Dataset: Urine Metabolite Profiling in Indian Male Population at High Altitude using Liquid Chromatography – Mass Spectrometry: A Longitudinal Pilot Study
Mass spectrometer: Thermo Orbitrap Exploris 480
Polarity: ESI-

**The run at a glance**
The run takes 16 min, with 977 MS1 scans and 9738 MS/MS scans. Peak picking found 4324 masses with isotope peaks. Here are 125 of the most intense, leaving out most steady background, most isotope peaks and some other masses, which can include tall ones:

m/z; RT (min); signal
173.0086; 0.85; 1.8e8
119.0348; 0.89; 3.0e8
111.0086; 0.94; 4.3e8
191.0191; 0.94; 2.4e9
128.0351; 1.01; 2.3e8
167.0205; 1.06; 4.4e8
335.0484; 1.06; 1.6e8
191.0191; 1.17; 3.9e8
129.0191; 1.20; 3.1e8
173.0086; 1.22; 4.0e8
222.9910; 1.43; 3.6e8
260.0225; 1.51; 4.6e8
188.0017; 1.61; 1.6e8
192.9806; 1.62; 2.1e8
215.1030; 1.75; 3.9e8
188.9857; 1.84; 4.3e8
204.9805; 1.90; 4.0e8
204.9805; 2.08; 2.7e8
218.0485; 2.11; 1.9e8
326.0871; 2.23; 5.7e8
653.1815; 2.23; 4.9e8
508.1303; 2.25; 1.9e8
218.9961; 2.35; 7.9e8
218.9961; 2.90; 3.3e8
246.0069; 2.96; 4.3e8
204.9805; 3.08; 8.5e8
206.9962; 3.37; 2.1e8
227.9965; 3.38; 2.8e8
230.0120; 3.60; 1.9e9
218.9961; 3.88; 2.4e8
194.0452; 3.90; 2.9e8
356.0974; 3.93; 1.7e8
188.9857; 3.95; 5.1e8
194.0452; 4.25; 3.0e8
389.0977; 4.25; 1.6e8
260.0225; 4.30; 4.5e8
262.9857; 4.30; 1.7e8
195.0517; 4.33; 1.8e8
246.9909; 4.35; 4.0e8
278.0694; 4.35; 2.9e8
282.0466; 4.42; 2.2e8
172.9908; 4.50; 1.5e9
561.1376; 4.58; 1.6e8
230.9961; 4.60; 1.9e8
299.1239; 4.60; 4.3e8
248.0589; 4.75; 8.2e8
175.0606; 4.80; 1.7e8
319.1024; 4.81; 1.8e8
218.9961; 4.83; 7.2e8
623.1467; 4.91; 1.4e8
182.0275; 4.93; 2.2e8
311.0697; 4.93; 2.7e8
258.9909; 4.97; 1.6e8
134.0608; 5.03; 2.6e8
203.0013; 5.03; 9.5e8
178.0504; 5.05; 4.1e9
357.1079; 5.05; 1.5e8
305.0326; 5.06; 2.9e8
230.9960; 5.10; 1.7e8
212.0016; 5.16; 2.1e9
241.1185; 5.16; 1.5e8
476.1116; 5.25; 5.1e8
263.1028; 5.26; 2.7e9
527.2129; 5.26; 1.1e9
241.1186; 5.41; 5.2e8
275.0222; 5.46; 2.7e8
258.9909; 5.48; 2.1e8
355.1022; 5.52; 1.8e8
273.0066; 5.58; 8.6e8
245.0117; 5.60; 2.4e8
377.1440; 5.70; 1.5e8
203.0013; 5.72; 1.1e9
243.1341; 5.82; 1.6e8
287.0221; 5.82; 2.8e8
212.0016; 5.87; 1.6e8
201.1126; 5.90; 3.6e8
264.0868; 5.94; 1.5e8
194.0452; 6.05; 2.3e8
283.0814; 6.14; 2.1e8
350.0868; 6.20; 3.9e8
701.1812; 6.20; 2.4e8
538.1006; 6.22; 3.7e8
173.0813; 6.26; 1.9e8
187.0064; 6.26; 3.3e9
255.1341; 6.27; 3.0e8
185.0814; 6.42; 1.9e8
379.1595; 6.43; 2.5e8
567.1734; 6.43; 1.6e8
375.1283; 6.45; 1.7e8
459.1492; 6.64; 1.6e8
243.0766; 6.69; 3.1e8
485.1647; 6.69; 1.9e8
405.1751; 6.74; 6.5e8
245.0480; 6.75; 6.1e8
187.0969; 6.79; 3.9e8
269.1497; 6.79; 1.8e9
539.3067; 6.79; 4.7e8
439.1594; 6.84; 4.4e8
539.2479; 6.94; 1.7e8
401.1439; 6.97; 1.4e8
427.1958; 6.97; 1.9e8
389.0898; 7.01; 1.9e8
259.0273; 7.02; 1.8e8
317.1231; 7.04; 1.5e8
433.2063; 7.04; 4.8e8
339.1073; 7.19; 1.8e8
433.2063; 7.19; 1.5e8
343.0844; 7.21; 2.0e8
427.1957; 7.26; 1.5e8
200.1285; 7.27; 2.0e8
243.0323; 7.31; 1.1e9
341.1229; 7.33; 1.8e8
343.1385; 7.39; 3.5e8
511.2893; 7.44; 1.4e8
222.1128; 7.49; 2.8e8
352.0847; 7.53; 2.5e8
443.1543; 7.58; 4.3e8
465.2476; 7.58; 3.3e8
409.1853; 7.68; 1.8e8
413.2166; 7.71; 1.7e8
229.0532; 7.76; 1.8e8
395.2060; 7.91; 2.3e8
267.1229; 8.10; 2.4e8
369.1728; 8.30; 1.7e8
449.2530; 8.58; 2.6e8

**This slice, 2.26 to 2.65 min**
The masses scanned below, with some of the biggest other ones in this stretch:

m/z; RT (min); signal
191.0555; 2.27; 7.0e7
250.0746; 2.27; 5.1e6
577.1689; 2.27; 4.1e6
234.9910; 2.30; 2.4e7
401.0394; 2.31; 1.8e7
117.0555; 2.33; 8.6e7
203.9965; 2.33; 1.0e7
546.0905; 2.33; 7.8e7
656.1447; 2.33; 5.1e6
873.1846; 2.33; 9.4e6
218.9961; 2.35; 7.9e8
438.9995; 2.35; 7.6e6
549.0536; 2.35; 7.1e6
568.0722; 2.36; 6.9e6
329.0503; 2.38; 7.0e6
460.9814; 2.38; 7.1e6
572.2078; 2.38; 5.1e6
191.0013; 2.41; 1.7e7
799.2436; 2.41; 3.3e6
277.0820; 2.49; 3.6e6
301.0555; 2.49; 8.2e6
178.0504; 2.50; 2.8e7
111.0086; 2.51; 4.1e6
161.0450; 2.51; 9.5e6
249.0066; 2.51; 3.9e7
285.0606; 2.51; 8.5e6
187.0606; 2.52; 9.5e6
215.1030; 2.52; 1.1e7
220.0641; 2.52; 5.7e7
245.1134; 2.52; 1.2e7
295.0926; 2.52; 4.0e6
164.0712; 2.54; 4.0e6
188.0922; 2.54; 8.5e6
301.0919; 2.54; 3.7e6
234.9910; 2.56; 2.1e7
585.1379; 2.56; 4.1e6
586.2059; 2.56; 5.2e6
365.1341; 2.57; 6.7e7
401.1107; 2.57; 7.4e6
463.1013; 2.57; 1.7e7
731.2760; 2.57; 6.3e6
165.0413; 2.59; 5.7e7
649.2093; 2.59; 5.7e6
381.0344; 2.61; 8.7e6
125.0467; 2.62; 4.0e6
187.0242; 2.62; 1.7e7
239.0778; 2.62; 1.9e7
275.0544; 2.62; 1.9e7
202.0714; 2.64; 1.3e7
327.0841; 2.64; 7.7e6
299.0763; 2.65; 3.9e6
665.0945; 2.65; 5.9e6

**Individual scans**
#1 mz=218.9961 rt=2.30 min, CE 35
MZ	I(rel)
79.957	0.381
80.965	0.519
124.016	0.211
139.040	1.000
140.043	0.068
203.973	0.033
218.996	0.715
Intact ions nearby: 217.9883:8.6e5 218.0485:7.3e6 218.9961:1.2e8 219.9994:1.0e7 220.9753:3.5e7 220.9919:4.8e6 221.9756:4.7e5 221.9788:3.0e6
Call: Ion formula C7H7O6S-; adduct and structure open. Confidence 1.00. Likely class: Organic sulfuric acids and derivatives.
Peak formulas, by exact mass:
m/z 80.965 HO3S-
m/z 124.016 C6H4O3-•
m/z 139.040 C7H7O3-
m/z 218.996 C7H7O6S- precursor

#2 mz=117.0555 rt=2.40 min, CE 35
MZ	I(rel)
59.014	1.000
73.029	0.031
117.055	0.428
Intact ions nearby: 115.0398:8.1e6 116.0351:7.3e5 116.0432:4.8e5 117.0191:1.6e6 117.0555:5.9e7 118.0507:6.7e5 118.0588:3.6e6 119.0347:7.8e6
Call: Ion formula C5H9O3-; adduct and structure open. Confidence 1.00.
Peak formulas, by exact mass:
m/z 59.014 C2H3O2-
m/z 117.055 C5H9O3- precursor

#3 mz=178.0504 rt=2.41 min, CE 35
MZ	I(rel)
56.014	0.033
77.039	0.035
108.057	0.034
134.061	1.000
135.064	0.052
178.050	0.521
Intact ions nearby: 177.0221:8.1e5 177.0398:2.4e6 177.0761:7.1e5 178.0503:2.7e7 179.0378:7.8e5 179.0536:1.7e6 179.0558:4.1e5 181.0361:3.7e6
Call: Ion formula C9H8NO3-; adduct and structure open. Confidence 1.00.
Peak formulas, by exact mass:
m/z 134.061 C8H8NO-
m/z 178.050 C9H8NO3- precursor

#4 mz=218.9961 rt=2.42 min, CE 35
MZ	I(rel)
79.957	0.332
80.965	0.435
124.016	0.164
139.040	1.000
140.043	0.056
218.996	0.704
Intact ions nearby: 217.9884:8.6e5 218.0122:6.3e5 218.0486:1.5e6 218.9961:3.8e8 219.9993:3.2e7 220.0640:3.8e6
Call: Ion formula C7H7O6S-; adduct and structure open. Confidence 1.00. Likely class: Organic sulfuric acids and derivatives.
Peak formulas, by exact mass:
m/z 80.965 HO3S-
m/z 124.016 C6H4O3-•
m/z 139.040 C7H7O3-
m/z 218.996 C7H7O6S- precursor

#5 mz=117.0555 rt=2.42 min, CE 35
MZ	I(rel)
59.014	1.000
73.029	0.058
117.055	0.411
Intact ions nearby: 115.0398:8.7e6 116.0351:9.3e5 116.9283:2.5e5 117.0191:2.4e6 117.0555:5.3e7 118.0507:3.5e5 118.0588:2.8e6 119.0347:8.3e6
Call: Ion formula C5H9O3-; adduct and structure open. Confidence 1.00.
Peak formulas, by exact mass:
m/z 59.014 C2H3O2-
m/z 73.029 C3H5O2-
m/z 117.055 C5H9O3- precursor

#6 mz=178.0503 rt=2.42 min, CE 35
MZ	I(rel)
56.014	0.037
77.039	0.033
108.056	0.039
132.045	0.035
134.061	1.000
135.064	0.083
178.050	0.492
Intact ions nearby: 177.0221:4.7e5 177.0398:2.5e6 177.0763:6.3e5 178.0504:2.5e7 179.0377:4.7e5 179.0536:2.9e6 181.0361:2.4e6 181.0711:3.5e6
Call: Ion formula C9H8NO3-; adduct and structure open. Confidence 1.00.
Peak formulas, by exact mass:
m/z 134.061 C8H8NO-
m/z 178.050 C9H8NO3- precursor

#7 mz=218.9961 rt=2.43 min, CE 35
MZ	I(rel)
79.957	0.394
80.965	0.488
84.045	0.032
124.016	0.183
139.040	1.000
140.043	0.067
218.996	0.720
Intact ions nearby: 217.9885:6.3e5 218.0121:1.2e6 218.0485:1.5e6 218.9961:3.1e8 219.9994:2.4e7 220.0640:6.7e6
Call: Ion formula C7H7O6S-; adduct and structure open. Confidence 1.00. Likely class: Organic sulfuric acids and derivatives.
Peak formulas, by exact mass:
m/z 80.965 HO3S-
m/z 124.016 C6H4O3-•
m/z 139.040 C7H7O3-
m/z 218.996 C7H7O6S- precursor

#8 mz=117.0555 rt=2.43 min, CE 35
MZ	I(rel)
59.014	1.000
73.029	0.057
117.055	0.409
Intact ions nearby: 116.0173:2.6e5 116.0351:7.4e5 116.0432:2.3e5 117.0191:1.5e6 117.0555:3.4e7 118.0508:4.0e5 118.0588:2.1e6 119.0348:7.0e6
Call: Ion formula C5H9O3-; adduct and structure open. Confidence 1.00.
Peak formulas, by exact mass:
m/z 59.014 C2H3O2-
m/z 73.029 C3H5O2-
m/z 117.055 C5H9O3- precursor

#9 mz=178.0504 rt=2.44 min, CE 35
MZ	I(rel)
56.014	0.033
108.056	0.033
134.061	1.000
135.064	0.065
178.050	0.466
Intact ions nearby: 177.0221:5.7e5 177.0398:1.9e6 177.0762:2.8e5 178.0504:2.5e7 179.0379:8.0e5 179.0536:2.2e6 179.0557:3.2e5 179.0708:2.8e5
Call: Ion formula C9H8NO3-; adduct and structure open. Confidence 1.00.
Peak formulas, by exact mass:
m/z 134.061 C8H8NO-
m/z 178.050 C9H8NO3- precursor

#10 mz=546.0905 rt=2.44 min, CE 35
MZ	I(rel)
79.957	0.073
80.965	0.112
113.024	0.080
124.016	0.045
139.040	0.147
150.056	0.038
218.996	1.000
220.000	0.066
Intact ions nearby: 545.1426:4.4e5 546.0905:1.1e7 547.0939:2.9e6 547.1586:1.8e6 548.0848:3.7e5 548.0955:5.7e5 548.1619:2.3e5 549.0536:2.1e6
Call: Formula C21H25NO14S ([M-H]-), rings plus double bonds: 10. No structure assigned.
Peak formulas, by exact mass:
m/z 80.965 HO3S-
m/z 113.024 C5H5O3-
m/z 139.040 C7H7O3-
m/z 218.996 C7H7O6S-

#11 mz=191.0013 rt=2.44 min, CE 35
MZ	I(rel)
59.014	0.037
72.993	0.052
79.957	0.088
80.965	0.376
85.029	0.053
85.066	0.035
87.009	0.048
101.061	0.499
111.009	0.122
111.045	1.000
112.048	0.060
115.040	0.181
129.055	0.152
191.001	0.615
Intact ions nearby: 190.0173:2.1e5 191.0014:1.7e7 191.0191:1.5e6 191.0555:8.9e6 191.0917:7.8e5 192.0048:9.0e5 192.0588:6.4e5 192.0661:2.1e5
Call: C6H7O5S-; most likely C6H8O5S as [M-H]-. No structure assigned. Confidence 0.96.
Peak formulas, by exact mass:
m/z 72.993 C2HO3-
m/z 80.965 HO3S-
m/z 85.029 C4H5O2-
m/z 87.009 C3H3O3-
m/z 111.009 C5H3O3-
m/z 111.045 C6H7O2-
m/z 115.040 C5H7O3-
m/z 191.001 C6H7O5S- precursor

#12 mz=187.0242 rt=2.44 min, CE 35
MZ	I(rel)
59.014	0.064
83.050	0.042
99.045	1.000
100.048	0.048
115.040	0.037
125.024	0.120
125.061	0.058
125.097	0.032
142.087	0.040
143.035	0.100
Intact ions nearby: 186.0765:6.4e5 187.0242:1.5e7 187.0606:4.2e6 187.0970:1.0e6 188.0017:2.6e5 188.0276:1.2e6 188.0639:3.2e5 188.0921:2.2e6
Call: Ion formula C7H7O6-; adduct and structure open. Confidence 1.00.
Peak formulas, by exact mass:
m/z 59.014 C2H3O2-
m/z 99.045 C5H7O2-
m/z 125.024 C6H5O3-
m/z 143.035 C6H7O4-

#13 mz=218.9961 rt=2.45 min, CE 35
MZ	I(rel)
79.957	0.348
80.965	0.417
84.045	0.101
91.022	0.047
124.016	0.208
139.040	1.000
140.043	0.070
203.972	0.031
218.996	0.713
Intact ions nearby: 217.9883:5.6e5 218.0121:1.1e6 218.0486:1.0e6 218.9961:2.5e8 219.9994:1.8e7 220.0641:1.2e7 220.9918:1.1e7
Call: Ion formula C7H7O6S-; adduct and structure open. Confidence 1.00.
Peak formulas, by exact mass:
m/z 80.965 HO3S-
m/z 124.016 C6H4O3-•
m/z 139.040 C7H7O3-
m/z 218.996 C7H7O6S- precursor

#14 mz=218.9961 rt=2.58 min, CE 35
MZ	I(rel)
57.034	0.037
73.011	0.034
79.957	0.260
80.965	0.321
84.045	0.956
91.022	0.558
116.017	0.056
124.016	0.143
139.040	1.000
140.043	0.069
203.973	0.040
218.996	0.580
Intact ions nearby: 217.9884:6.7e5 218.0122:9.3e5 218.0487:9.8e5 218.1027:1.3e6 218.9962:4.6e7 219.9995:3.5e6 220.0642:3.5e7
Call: C7H7O6S-; most likely C7H8O6S as [M-H]-. No structure assigned. Confidence 1.00. Likely class: Organic sulfuric acids and derivatives.
Peak formulas, by exact mass:
m/z 80.965 HO3S-
m/z 124.016 C6H4O3-•
m/z 139.040 C7H7O3-
m/z 218.996 C7H7O6S- precursor
Ranked candidates for C7H8O6S [M-H]-:
0.14 (4-hydroxy-2-methoxyphenyl) hydrogen sulfate, COc1cc(O)ccc1OS(=O)(=O)O
0.09 COc1cc(OS(=O)(=O)O)ccc1O (in silico)
0.04 Methylpyrogallol sulfate 1, COc1cccc(O)c1OS(=O)(=O)O
0.73 something else

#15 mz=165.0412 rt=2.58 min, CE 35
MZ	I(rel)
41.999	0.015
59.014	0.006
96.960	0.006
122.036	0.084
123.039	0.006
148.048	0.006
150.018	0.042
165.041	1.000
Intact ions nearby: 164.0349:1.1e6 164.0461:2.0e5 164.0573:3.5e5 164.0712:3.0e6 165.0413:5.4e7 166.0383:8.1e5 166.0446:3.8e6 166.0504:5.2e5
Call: Ion formula C6H5N4O2-; adduct and structure open. Confidence 1.00. Likely class: Imidazopyrimidines.
Peak formulas, by exact mass:
m/z 41.999 CNO-
m/z 59.014 C2H3O2-
m/z 122.036 C5H4N3O-
m/z 165.041 C6H5N4O2- precursor

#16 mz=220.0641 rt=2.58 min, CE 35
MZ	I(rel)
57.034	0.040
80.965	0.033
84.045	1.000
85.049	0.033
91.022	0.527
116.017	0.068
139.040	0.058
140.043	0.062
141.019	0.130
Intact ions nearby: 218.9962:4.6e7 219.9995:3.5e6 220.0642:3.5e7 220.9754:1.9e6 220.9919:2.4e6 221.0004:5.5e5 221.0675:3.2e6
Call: C8H14NO4S-; most likely C8H15NO4S as [M-H]-. No structure assigned. Confidence 1.00. Likely class: Carboxylic acids and derivatives.
Peak formulas, by exact mass:
m/z 57.034 C3H5O-
m/z 84.045 C4H6NO-
m/z 91.022 C3H7OS-
m/z 116.017 C4H6NOS-
m/z 139.040 C7H7O3-
m/z 141.019 C6H5O4-
Ranked candidates for C8H15NO4S [M-H]-:
0.10 N-Acetyl-S-(2-hydroxypropyl)-cysteine, CC(=O)NC(CSCC(C)O)C(=O)O
0.08 2-acetamido-3-propylsulfinylpropanoic acid, CCCS(=O)CC(NC(C)=O)C(=O)O
0.82 something else

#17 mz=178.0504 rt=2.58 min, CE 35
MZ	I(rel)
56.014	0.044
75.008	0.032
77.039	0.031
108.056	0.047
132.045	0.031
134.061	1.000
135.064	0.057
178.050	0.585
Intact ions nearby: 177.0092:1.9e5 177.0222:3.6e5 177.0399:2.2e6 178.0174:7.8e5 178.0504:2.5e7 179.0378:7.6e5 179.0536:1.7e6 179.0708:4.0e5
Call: Ion formula C9H8NO3-; adduct and structure open. Confidence 1.00.
Peak formulas, by exact mass:
m/z 56.014 C2H2NO-
m/z 134.061 C8H8NO-
m/z 178.050 C9H8NO3- precursor

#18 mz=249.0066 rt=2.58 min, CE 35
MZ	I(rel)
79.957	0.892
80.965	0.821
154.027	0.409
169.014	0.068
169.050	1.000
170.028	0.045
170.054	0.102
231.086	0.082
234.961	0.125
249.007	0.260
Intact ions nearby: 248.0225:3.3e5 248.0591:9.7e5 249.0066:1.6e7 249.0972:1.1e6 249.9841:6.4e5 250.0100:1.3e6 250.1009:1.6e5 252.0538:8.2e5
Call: C8H9O7S-; most likely C8H10O7S as [M-H]-. No structure assigned. Confidence 0.98.
Peak formulas, by exact mass:
m/z 80.965 HO3S-
m/z 154.027 C7H6O4-•
m/z 169.014 C7H5O5-
m/z 169.050 C8H9O4-
m/z 249.007 C8H9O7S- precursor
Ranked candidates for C8H10O7S [M-H]-:
0.06 COc1cc(O)cc(OC)c1OS(=O)(=O)O (in silico)
0.06 COc1cc(OS(=O)(=O)O)cc(OC)c1O (in silico)
0.88 something else

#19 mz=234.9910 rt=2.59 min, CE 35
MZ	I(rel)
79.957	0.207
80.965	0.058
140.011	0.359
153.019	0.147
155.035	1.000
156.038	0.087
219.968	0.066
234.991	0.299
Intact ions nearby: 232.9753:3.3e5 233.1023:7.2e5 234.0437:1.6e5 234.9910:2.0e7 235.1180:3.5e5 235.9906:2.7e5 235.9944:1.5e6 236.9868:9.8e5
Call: C7H7O7S-; most likely C7H8O7S as [M-H]-. No structure assigned. Confidence 0.99.
Peak formulas, by exact mass:
m/z 80.965 HO3S-
m/z 140.011 C6H4O4-•
m/z 153.019 C7H5O4-
m/z 155.035 C7H7O4-
m/z 234.991 C7H7O7S- precursor
Ranked candidates for C7H8O7S [M-H]-:
0.07 COc1cc(O)c(OS(=O)(=O)O)c(O)c1 (in silico)
0.04 COc1cc(O)c(O)c(OS(=O)(=O)O)c1 (in silico)
0.89 something else

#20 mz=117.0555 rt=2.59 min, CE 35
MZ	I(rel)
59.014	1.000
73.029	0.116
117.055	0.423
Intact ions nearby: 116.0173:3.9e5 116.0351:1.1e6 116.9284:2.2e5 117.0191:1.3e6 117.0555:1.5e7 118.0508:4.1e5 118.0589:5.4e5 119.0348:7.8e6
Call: Ion formula C5H9O3-; adduct and structure open. Confidence 1.00.
Peak formulas, by exact mass:
m/z 59.014 C2H3O2-
m/z 73.029 C3H5O2-
m/z 117.055 C5H9O3- precursor

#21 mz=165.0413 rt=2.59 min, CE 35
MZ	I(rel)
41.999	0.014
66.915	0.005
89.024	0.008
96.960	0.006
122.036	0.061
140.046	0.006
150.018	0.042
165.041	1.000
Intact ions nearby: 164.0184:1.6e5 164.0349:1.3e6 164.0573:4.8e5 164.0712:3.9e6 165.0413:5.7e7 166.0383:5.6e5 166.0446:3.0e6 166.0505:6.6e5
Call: Ion formula C6H5N4O2-; adduct and structure open. Confidence 1.00. Likely class: Imidazopyrimidines.
Peak formulas, by exact mass:
m/z 41.999 CNO-
m/z 122.036 C5H4N3O-
m/z 165.041 C6H5N4O2- precursor

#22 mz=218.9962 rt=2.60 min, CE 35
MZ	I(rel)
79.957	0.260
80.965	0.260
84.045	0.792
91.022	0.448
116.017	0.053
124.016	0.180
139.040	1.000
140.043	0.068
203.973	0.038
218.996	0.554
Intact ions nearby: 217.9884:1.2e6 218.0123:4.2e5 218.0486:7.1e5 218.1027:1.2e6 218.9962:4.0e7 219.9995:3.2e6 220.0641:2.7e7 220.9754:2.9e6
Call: C7H7O6S-; most likely C7H8O6S as [M-H]-. No structure assigned. Confidence 1.00.
Peak formulas, by exact mass:
m/z 80.965 HO3S-
m/z 124.016 C6H4O3-•
m/z 139.040 C7H7O3-
m/z 218.996 C7H7O6S- precursor
Ranked candidates for C7H8O6S [M-H]-:
0.14 (4-hydroxy-2-methoxyphenyl) hydrogen sulfate, COc1cc(O)ccc1OS(=O)(=O)O
0.09 COc1cc(OS(=O)(=O)O)ccc1O (in silico)
0.04 Methylpyrogallol sulfate 1, COc1cccc(O)c1OS(=O)(=O)O
0.73 something else

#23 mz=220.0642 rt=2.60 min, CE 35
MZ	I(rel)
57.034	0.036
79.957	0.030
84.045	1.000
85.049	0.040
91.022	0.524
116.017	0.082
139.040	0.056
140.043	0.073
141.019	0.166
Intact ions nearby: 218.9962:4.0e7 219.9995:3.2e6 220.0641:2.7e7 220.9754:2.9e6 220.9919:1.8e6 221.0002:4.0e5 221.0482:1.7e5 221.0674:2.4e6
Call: C8H14NO4S-; most likely C8H15NO4S as [M-H]-. No structure assigned. Confidence 1.00. Likely class: Carboxylic acids and derivatives.
Peak formulas, by exact mass:
m/z 84.045 C4H6NO-
m/z 91.022 C3H7OS-
m/z 116.017 C4H6NOS-
m/z 139.040 C7H7O3-
m/z 141.019 C6H5O4-
Ranked candidates for C8H15NO4S [M-H]-:
0.10 N-Acetyl-S-(2-hydroxypropyl)-cysteine, CC(=O)NC(CSCC(C)O)C(=O)O
0.08 2-acetamido-3-propylsulfinylpropanoic acid, CCCS(=O)CC(NC(C)=O)C(=O)O
0.82 something else

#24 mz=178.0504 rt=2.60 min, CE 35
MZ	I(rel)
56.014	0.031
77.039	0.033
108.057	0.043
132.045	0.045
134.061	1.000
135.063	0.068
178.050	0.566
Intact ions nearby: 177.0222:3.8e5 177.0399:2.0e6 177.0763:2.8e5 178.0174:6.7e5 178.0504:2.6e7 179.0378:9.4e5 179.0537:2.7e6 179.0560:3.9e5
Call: Ion formula C9H8NO3-; adduct and structure open. Confidence 1.00.
Peak formulas, by exact mass:
m/z 132.045 C8H6NO-
m/z 134.061 C8H8NO-
m/z 178.050 C9H8NO3- precursor

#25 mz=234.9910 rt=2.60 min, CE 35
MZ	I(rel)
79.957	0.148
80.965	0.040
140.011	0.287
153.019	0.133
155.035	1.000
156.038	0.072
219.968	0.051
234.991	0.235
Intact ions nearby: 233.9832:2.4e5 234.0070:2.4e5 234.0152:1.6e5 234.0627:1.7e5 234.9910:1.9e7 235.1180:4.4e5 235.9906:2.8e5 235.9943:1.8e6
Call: C7H7O7S-; most likely C7H8O7S as [M-H]-. No structure assigned. Confidence 0.99. Likely class: Organic sulfuric acids and derivatives.
Peak formulas, by exact mass:
m/z 80.965 HO3S-
m/z 140.011 C6H4O4-•
m/z 153.019 C7H5O4-
m/z 155.035 C7H7O4-
m/z 234.991 C7H7O7S- precursor
Ranked candidates for C7H8O7S [M-H]-:
0.07 COc1cc(O)c(OS(=O)(=O)O)c(O)c1 (in silico)
0.04 COc1cc(O)c(O)c(OS(=O)(=O)O)c1 (in silico)
0.89 something else

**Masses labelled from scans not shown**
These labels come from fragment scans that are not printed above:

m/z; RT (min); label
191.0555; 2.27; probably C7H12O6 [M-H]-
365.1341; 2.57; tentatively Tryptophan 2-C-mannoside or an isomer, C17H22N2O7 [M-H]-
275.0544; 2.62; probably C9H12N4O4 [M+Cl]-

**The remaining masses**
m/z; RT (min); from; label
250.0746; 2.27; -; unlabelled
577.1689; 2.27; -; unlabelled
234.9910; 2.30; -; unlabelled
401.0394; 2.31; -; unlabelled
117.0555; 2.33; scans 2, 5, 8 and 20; C5H9O3-
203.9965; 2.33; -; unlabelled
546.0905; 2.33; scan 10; probably C21H25NO14S [M-H]-
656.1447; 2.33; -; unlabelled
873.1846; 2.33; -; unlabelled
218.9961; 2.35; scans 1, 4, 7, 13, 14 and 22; probably C7H8O6S [M-H]-
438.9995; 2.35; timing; probably [2M-H]- of the molecule that gives 218.9961 (C7H8O6S)
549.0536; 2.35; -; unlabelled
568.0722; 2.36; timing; probably [M+Na-2H]- of the molecule that gives 546.0905 (C21H25NO14S)
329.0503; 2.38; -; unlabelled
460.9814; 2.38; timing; probably [2M+Na-2H]- of the molecule that gives 218.9961 (C7H8O6S)
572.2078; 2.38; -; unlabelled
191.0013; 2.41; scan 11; probably C6H8O5S [M-H]-
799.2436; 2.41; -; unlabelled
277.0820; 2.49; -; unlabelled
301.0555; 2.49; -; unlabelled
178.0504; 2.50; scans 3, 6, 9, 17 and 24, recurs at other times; C9H8NO3- (perhaps background, or a peak's tail)
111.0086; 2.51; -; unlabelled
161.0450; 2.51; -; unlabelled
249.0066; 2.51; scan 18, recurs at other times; probably C8H10O7S [M-H]- (perhaps background, or a peak's tail)
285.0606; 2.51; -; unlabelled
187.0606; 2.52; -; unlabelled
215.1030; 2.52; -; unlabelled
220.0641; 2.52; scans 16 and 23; probably C8H15NO4S [M-H]-
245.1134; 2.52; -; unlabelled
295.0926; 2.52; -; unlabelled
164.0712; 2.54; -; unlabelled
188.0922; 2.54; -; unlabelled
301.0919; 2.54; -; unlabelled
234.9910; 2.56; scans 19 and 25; probably C7H8O7S [M-H]-
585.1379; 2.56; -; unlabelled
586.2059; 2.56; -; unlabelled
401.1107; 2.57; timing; probably [M+Cl]- of the molecule that gives 365.1341 (tentatively Tryptophan 2-C-mannoside or an isomer)
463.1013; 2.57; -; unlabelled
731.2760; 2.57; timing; probably [2M-H]- of the molecule that gives 365.1341 (tentatively Tryptophan 2-C-mannoside or an isomer)
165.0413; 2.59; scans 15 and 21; C6H5N4O2-
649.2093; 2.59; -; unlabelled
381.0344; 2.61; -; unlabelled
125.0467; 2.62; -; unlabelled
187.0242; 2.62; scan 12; C7H7O6-
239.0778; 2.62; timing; probably [M-H]- of the molecule that gives 275.0544 (C9H12N4O4)
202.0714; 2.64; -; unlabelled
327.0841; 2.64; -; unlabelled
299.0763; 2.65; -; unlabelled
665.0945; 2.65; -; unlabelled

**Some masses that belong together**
- At 2.33 min, 2 masses probably come from one molecule, C21H25NO14S: 546.0905 [M-H]- and 568.0722 [M+Na-2H]-.
- At 2.35 min, 3 masses probably come from one molecule, C7H8O6S: 218.9961 [M-H]-, 438.9995 [2M-H]- and 460.9814 [2M+Na-2H]-.
- At 2.57 min, 3 masses probably come from one molecule, tentatively Tryptophan 2-C-mannoside or an isomer (C17H22N2O7): 365.1341 [M-H]-, 401.1107 [M+Cl]- and 731.2760 [2M-H]-.
- At 2.62 min, 2 masses probably come from one molecule, C9H12N4O4: 275.0544 [M+Cl]- and 239.0778 [M-H]-.